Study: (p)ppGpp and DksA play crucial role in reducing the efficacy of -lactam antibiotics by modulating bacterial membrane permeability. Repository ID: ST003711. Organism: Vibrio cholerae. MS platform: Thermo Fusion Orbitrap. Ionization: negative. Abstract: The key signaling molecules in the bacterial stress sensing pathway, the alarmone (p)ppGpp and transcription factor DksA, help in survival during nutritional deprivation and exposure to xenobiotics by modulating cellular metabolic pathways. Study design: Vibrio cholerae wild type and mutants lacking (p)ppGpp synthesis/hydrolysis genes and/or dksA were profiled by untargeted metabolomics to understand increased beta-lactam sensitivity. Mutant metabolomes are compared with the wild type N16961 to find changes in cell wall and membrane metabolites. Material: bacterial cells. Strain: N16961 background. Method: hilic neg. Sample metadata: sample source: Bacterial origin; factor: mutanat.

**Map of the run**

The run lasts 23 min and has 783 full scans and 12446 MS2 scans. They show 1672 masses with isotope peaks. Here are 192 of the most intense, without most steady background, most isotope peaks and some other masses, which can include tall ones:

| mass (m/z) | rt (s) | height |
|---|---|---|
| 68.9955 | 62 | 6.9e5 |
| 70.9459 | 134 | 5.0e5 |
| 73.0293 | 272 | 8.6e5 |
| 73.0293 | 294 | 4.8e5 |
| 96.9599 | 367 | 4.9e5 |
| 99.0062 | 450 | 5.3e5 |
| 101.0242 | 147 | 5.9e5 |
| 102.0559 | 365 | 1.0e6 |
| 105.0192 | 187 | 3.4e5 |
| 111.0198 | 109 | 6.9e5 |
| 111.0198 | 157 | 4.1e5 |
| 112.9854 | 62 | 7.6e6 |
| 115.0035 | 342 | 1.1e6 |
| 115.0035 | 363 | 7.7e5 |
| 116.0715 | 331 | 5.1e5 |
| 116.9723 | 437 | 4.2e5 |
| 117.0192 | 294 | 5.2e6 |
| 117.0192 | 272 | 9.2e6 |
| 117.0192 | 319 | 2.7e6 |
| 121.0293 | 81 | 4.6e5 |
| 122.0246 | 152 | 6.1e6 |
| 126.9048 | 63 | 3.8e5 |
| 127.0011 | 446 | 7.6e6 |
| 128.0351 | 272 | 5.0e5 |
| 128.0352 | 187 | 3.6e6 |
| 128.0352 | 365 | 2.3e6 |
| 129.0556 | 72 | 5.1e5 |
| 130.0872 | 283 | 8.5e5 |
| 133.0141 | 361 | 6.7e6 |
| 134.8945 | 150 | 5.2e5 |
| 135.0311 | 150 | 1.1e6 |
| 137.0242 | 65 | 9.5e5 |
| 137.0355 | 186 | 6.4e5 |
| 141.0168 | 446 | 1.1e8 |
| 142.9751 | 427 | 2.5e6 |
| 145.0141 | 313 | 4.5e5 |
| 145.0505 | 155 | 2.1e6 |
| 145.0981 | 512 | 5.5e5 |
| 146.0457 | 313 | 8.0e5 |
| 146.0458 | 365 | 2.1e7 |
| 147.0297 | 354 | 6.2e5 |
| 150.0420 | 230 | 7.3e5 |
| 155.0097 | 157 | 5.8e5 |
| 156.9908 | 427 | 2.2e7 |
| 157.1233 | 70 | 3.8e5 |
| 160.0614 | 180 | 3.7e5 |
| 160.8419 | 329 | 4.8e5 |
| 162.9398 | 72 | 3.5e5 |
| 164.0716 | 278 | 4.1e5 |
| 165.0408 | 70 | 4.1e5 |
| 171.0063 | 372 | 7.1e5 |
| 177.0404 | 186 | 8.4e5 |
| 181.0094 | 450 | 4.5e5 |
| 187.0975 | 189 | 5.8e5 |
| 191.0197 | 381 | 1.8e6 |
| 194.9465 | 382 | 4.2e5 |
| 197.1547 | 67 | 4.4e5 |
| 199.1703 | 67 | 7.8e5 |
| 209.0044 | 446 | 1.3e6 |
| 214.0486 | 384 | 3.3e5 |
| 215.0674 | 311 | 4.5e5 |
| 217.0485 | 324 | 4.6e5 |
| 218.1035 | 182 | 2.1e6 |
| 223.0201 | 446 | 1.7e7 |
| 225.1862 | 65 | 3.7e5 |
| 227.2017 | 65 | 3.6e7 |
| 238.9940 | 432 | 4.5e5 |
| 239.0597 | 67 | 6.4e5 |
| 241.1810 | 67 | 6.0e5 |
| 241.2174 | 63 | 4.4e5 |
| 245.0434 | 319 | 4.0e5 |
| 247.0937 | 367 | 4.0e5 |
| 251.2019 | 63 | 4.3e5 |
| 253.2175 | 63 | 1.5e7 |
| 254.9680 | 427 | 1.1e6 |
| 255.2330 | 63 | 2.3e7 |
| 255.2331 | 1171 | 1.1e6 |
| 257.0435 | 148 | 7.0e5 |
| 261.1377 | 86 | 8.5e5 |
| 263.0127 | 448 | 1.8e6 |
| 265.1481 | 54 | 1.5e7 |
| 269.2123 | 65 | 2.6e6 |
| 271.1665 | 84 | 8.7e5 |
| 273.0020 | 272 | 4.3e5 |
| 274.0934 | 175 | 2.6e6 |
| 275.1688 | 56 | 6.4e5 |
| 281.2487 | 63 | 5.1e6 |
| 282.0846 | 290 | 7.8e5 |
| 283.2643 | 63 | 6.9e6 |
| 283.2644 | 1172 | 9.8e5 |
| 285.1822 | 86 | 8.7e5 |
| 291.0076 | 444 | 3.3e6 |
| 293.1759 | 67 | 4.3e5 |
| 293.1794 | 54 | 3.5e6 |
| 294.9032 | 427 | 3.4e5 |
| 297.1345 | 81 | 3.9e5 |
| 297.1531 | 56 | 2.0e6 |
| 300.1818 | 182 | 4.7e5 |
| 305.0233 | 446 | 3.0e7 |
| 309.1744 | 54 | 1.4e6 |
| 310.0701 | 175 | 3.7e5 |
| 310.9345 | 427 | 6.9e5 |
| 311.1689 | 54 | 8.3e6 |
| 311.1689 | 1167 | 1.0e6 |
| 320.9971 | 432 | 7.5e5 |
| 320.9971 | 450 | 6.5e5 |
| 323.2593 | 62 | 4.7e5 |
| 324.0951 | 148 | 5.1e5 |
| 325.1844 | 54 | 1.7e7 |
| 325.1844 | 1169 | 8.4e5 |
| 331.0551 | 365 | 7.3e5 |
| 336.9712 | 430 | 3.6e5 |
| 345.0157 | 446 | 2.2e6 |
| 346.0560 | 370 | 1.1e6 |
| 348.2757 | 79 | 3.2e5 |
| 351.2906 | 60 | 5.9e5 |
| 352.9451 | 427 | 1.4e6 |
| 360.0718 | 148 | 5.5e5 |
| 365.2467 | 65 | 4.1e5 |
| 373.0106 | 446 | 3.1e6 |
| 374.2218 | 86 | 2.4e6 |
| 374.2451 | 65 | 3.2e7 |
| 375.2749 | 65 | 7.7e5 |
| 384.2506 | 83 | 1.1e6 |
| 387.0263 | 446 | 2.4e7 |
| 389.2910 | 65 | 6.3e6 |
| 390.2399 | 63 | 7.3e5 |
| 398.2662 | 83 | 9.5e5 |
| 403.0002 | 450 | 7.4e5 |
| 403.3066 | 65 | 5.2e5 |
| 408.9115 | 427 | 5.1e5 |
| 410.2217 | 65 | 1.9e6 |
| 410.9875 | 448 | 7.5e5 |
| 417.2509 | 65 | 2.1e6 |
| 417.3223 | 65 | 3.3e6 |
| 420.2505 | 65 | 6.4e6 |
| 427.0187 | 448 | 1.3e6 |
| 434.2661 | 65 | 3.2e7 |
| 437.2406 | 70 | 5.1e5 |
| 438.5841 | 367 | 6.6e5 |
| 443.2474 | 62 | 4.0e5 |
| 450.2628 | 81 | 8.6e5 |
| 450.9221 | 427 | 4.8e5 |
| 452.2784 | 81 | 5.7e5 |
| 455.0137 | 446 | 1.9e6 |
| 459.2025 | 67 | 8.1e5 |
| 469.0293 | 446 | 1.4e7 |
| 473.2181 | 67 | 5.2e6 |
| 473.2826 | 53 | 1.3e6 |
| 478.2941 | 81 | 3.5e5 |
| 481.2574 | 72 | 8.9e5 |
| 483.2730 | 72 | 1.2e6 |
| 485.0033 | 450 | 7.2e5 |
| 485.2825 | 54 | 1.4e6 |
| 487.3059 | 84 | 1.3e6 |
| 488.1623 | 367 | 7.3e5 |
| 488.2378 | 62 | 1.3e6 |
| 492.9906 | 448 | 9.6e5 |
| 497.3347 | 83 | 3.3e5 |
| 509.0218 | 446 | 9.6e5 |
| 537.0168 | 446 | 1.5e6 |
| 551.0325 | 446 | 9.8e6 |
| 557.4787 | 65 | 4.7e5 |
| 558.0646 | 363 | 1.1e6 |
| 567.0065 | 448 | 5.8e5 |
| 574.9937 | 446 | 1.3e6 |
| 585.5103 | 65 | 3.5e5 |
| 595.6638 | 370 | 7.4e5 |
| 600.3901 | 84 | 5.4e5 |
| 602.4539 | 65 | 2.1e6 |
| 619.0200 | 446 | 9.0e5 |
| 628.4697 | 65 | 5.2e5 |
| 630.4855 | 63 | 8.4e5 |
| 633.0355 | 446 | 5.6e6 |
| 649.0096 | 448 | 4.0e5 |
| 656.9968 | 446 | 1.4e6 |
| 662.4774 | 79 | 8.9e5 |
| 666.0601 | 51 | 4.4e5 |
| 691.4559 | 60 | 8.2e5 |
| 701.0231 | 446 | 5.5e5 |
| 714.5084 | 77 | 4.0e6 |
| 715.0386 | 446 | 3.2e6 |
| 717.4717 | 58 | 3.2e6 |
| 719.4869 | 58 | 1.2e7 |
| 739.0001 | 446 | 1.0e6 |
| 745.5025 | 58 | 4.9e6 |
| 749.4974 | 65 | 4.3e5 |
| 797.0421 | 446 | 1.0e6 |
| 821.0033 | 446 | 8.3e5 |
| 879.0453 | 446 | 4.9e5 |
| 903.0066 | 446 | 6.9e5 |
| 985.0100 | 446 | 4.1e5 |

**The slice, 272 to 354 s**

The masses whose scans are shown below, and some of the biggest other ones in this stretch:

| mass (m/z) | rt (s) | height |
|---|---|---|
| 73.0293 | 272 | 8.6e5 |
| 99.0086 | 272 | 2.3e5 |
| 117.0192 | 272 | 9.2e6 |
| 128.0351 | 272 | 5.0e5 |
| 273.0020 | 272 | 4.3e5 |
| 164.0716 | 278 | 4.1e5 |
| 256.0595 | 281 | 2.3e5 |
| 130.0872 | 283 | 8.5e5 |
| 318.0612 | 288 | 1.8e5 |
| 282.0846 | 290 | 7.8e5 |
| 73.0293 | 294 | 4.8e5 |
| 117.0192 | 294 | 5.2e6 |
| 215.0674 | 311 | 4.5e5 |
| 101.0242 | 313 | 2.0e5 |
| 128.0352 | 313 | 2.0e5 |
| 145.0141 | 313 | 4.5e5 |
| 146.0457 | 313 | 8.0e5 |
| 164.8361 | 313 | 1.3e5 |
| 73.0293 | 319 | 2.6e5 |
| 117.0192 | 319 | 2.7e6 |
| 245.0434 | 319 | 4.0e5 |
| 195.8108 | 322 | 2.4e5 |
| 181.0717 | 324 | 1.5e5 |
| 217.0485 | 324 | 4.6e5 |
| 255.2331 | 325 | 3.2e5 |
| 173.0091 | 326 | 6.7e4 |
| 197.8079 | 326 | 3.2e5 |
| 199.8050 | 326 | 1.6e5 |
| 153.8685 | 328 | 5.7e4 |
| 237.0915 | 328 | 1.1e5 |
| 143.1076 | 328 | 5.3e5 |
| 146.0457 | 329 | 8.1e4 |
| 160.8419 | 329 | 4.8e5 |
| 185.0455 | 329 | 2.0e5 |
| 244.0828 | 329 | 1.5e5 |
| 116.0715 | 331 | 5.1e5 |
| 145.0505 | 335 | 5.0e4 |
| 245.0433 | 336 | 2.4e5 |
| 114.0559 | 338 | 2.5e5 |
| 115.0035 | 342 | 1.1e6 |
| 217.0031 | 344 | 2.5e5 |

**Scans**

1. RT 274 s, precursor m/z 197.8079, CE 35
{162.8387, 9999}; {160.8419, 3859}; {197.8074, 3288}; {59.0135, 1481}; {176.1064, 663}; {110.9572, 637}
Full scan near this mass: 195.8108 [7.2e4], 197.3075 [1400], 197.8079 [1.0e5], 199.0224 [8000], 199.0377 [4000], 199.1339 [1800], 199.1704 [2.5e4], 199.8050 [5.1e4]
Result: Reads as inorganic or metal-containing ion. (p = 0.80)

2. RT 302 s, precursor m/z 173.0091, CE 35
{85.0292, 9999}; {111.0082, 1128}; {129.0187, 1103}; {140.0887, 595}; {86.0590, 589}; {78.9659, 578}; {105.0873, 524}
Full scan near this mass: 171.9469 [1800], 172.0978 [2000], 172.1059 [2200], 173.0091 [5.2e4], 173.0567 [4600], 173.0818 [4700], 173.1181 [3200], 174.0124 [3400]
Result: The ion is C6H5O6-. (p = 1.00). Likely class: Carboxylic acids and derivatives.
Peak assignments: 85.0292 C4H5O2- (C2O4 lost) | 111.0082 C5H3O3- (CH2O3 lost) | 129.0187 C5H5O4- (CO2 lost)

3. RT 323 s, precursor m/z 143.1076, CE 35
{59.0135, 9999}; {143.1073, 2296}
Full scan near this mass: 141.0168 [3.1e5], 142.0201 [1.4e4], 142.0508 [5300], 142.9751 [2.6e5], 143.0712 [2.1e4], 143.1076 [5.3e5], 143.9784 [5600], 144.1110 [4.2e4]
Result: Likely formula C8H16O2 ([M-H]-, ion C8H15O2-). A better scan would help confirm this. (p = 0.76).
Candidates for C8H16O2 [M-H]-, with the chance of each: 22% Hexyl acetate, CCCCCCOC(C)=O | 78% not listed
Peak assignments: 59.0135 C2H3O2- (C6H12 lost) | 143.1073 C8H15O2- precursor

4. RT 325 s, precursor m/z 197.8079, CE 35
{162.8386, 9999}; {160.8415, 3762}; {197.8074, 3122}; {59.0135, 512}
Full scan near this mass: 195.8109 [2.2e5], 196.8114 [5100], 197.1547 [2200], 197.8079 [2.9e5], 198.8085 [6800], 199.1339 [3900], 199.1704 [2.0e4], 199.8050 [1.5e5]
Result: Reads as inorganic or metal-containing ion. (p = 0.65)

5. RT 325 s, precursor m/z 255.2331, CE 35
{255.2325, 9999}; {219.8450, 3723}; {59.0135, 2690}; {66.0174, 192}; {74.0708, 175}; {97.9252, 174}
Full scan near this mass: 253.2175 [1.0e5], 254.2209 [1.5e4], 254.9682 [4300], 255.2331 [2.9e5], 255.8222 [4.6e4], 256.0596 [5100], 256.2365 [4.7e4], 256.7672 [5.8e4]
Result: Best ion formula, uncertain: C16H31O2-.

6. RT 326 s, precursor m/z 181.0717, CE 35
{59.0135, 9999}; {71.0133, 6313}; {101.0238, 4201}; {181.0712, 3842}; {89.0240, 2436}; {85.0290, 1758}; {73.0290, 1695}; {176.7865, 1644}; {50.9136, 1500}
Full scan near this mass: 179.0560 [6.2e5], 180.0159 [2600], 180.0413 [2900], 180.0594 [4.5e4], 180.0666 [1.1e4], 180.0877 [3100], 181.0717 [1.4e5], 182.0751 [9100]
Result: Level 3: C6H14O6 | [M-H]- | Mannitol or isomer | OC(C(O)CO)C(O)C(O)CO.
Peak assignments: 59.0135 C2H3O2- | 71.0133 C3H3O2- | 73.0290 C3H5O2- | 85.0290 C4H5O2- | 89.0240 C3H5O3- (C3H8O3 lost) | 101.0238 C4H5O3- | 181.0712 C6H13O6- precursor

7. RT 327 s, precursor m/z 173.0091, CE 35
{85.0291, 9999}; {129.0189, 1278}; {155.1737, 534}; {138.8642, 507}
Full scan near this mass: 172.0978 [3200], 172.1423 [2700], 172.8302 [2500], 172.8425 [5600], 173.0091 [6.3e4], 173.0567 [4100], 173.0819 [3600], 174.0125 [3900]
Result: The ion is C6H5O6-. (p = 1.00). Likely class: Carboxylic acids and derivatives.
Peak assignments: 85.0291 C4H5O2- (C2O4 lost) | 129.0189 C5H5O4- (CO2 lost)

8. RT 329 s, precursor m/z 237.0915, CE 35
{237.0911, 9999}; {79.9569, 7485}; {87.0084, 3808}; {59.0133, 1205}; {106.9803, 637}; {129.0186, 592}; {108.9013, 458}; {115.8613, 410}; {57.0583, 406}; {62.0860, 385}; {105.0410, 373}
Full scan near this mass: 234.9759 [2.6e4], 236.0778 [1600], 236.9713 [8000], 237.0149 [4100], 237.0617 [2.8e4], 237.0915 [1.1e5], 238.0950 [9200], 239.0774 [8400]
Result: The ion is C8H17N2O4S-. (p = 0.96).
Peak assignments: 59.0133 C2H3O2- | 87.0084 C3H3O3- | 106.9803 C2H3O3S- | 129.0186 C5H5O4- | 237.0911 C8H17N2O4S- precursor

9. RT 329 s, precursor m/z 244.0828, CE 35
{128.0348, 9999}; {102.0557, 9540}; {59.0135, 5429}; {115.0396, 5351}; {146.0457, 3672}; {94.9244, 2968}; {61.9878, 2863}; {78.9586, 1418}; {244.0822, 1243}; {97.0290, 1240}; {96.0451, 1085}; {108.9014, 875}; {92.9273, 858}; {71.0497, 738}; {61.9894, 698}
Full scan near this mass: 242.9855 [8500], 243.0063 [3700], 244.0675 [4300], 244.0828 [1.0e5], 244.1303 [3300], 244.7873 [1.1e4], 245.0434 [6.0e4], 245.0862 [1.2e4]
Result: The ion is C10H14NO6-. (p = 1.00). Likely class: Carboxylic acids and derivatives.
Peak assignments: 59.0135 C2H3O2- | 71.0497 C4H7O- | 96.0451 C5H6NO- | 97.0290 C5H5O2- | 102.0557 C4H8NO2- | 115.0396 C5H7O3- | 128.0348 C5H6NO3- | 146.0457 C5H8NO4- (C5H6O2 lost) | 244.0822 C10H14NO6- precursor

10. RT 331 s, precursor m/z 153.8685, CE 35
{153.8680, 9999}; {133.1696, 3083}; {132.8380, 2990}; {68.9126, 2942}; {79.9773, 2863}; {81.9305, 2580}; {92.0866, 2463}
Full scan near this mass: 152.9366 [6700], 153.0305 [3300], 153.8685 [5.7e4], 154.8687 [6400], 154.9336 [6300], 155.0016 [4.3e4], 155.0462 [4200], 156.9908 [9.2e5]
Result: Reads as inorganic or metal-containing ion. (p = 0.65)

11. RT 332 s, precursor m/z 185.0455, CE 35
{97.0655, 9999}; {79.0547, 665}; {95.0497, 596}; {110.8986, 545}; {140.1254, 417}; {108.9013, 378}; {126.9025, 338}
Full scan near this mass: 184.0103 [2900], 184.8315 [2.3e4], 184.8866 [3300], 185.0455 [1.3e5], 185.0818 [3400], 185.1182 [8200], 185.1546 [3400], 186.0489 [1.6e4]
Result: Likely formula C8H10O5 ([M-H]-, ion C8H9O5-). (p = 0.96).
Candidates for C8H10O5 [M-H]-, with the chance of each: 10% 3-(2-hydroxy-4-methyl-5-oxo-2H-furan-3-yl)propanoic acid, CC1=C(CCC(=O)O)C(O)OC1=O | 90% not listed
Peak assignments: 79.0547 C6H7- | 95.0497 C6H7O- (C2H2O4 lost) | 97.0655 C6H9O- (C2O4 lost)

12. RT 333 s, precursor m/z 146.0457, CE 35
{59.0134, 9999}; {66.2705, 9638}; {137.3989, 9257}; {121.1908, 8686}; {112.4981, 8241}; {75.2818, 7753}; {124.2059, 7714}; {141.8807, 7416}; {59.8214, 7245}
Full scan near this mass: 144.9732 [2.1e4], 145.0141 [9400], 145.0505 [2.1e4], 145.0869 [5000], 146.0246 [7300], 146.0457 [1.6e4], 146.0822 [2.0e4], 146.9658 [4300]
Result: The ion is C5H8NO4-. A better scan would help confirm this. Much of the strong signal is not assigned to this ion. The spectrum may be mixed.

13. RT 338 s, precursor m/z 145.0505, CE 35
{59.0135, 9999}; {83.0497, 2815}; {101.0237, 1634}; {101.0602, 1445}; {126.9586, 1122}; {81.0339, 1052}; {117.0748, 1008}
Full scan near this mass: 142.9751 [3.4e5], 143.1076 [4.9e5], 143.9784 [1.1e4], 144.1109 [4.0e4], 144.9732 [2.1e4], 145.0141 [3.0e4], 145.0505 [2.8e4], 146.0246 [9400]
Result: The ion is C6H9O4-. (p = 1.00).
Peak assignments: 59.0135 C2H3O2- (C4H6O2 lost) | 81.0339 C5H5O- (CH2O2 + H2O lost) | 83.0497 C5H7O- (CH2O3 lost) | 101.0237 C4H5O3- (C2H4O lost) | 101.0602 C5H9O2- (CO2 lost)

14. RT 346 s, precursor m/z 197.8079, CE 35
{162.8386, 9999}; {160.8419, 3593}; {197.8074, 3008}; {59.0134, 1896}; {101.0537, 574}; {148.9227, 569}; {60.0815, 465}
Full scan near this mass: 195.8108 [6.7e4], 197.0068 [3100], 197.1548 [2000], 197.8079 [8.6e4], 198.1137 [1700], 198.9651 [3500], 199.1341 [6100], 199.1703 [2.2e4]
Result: Reads as inorganic or metal-containing ion. (p = 0.80)

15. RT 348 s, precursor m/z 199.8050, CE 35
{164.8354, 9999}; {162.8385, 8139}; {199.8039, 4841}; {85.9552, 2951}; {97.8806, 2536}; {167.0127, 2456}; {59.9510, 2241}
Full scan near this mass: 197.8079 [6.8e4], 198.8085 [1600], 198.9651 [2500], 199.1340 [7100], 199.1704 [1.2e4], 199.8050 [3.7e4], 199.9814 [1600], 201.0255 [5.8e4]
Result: Reads as inorganic or metal-containing ion. (p = 0.65)

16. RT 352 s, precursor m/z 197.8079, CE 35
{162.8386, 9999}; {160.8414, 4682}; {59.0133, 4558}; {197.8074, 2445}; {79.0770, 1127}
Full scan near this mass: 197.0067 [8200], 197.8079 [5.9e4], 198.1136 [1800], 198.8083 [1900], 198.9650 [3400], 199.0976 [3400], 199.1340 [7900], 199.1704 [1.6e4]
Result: Reads as inorganic or metal-containing ion. (p = 0.80)

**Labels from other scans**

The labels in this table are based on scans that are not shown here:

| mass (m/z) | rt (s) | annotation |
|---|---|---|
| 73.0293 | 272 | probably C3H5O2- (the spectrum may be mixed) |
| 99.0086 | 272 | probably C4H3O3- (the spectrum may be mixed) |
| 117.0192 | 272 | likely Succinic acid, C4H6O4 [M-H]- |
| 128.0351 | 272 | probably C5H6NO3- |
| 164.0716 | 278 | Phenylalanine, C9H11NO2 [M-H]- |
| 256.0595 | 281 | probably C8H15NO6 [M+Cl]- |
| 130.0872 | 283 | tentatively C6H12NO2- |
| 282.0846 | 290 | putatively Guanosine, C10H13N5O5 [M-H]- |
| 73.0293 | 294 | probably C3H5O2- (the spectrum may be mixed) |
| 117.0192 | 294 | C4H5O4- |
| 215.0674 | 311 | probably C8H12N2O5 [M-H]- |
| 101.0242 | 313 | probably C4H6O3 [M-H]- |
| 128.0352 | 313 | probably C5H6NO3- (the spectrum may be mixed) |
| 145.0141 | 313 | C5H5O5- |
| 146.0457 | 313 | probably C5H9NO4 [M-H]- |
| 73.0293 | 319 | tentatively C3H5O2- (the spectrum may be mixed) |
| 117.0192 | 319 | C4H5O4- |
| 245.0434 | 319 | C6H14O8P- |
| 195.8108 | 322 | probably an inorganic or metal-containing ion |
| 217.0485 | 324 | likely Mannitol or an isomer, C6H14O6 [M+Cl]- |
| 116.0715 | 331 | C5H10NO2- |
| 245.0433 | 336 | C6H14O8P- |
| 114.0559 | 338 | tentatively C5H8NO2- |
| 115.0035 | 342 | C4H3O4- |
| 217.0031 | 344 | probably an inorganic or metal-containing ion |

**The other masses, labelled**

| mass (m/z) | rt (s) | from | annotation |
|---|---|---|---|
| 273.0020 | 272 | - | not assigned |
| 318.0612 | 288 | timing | probably [M+Cl]- of the molecule that gives 282.0846 (putatively Guanosine) |
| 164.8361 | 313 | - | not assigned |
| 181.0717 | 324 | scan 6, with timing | probably [M-H]- of the molecule that gives 217.0485 (likely Mannitol or an isomer) |
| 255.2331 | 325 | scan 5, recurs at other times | tentatively C16H31O2- (perhaps background, or a peak's tail) |
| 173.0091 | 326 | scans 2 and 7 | C6H5O6- |
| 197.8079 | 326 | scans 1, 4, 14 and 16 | probably an inorganic or metal-containing ion |
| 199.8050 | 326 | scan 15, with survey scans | probably an isotope peak of 197.8079 |
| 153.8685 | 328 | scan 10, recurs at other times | probably an inorganic or metal-containing ion (perhaps background, or a peak's tail) |
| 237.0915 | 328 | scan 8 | C8H17N2O4S- |
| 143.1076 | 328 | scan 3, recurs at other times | probably C8H16O2 [M-H]- (perhaps background, or a peak's tail) |
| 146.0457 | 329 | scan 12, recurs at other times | probably C5H8NO4- (the spectrum may be mixed) (perhaps background, or a peak's tail) |
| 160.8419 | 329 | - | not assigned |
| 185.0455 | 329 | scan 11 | probably C8H10O5 [M-H]- |
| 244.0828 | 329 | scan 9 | C10H14NO6- |
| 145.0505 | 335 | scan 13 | C6H9O4- |

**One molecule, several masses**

- At 290 s, 2 masses probably come from one molecule, putatively Guanosine (C10H13N5O5): 282.0846 [M-H]- and 318.0612 [M+Cl]-.
- At 324 s, 2 masses probably come from one molecule, likely Mannitol or an isomer (C6H14O6): 217.0485 [M+Cl]- and 181.0717 [M-H]-.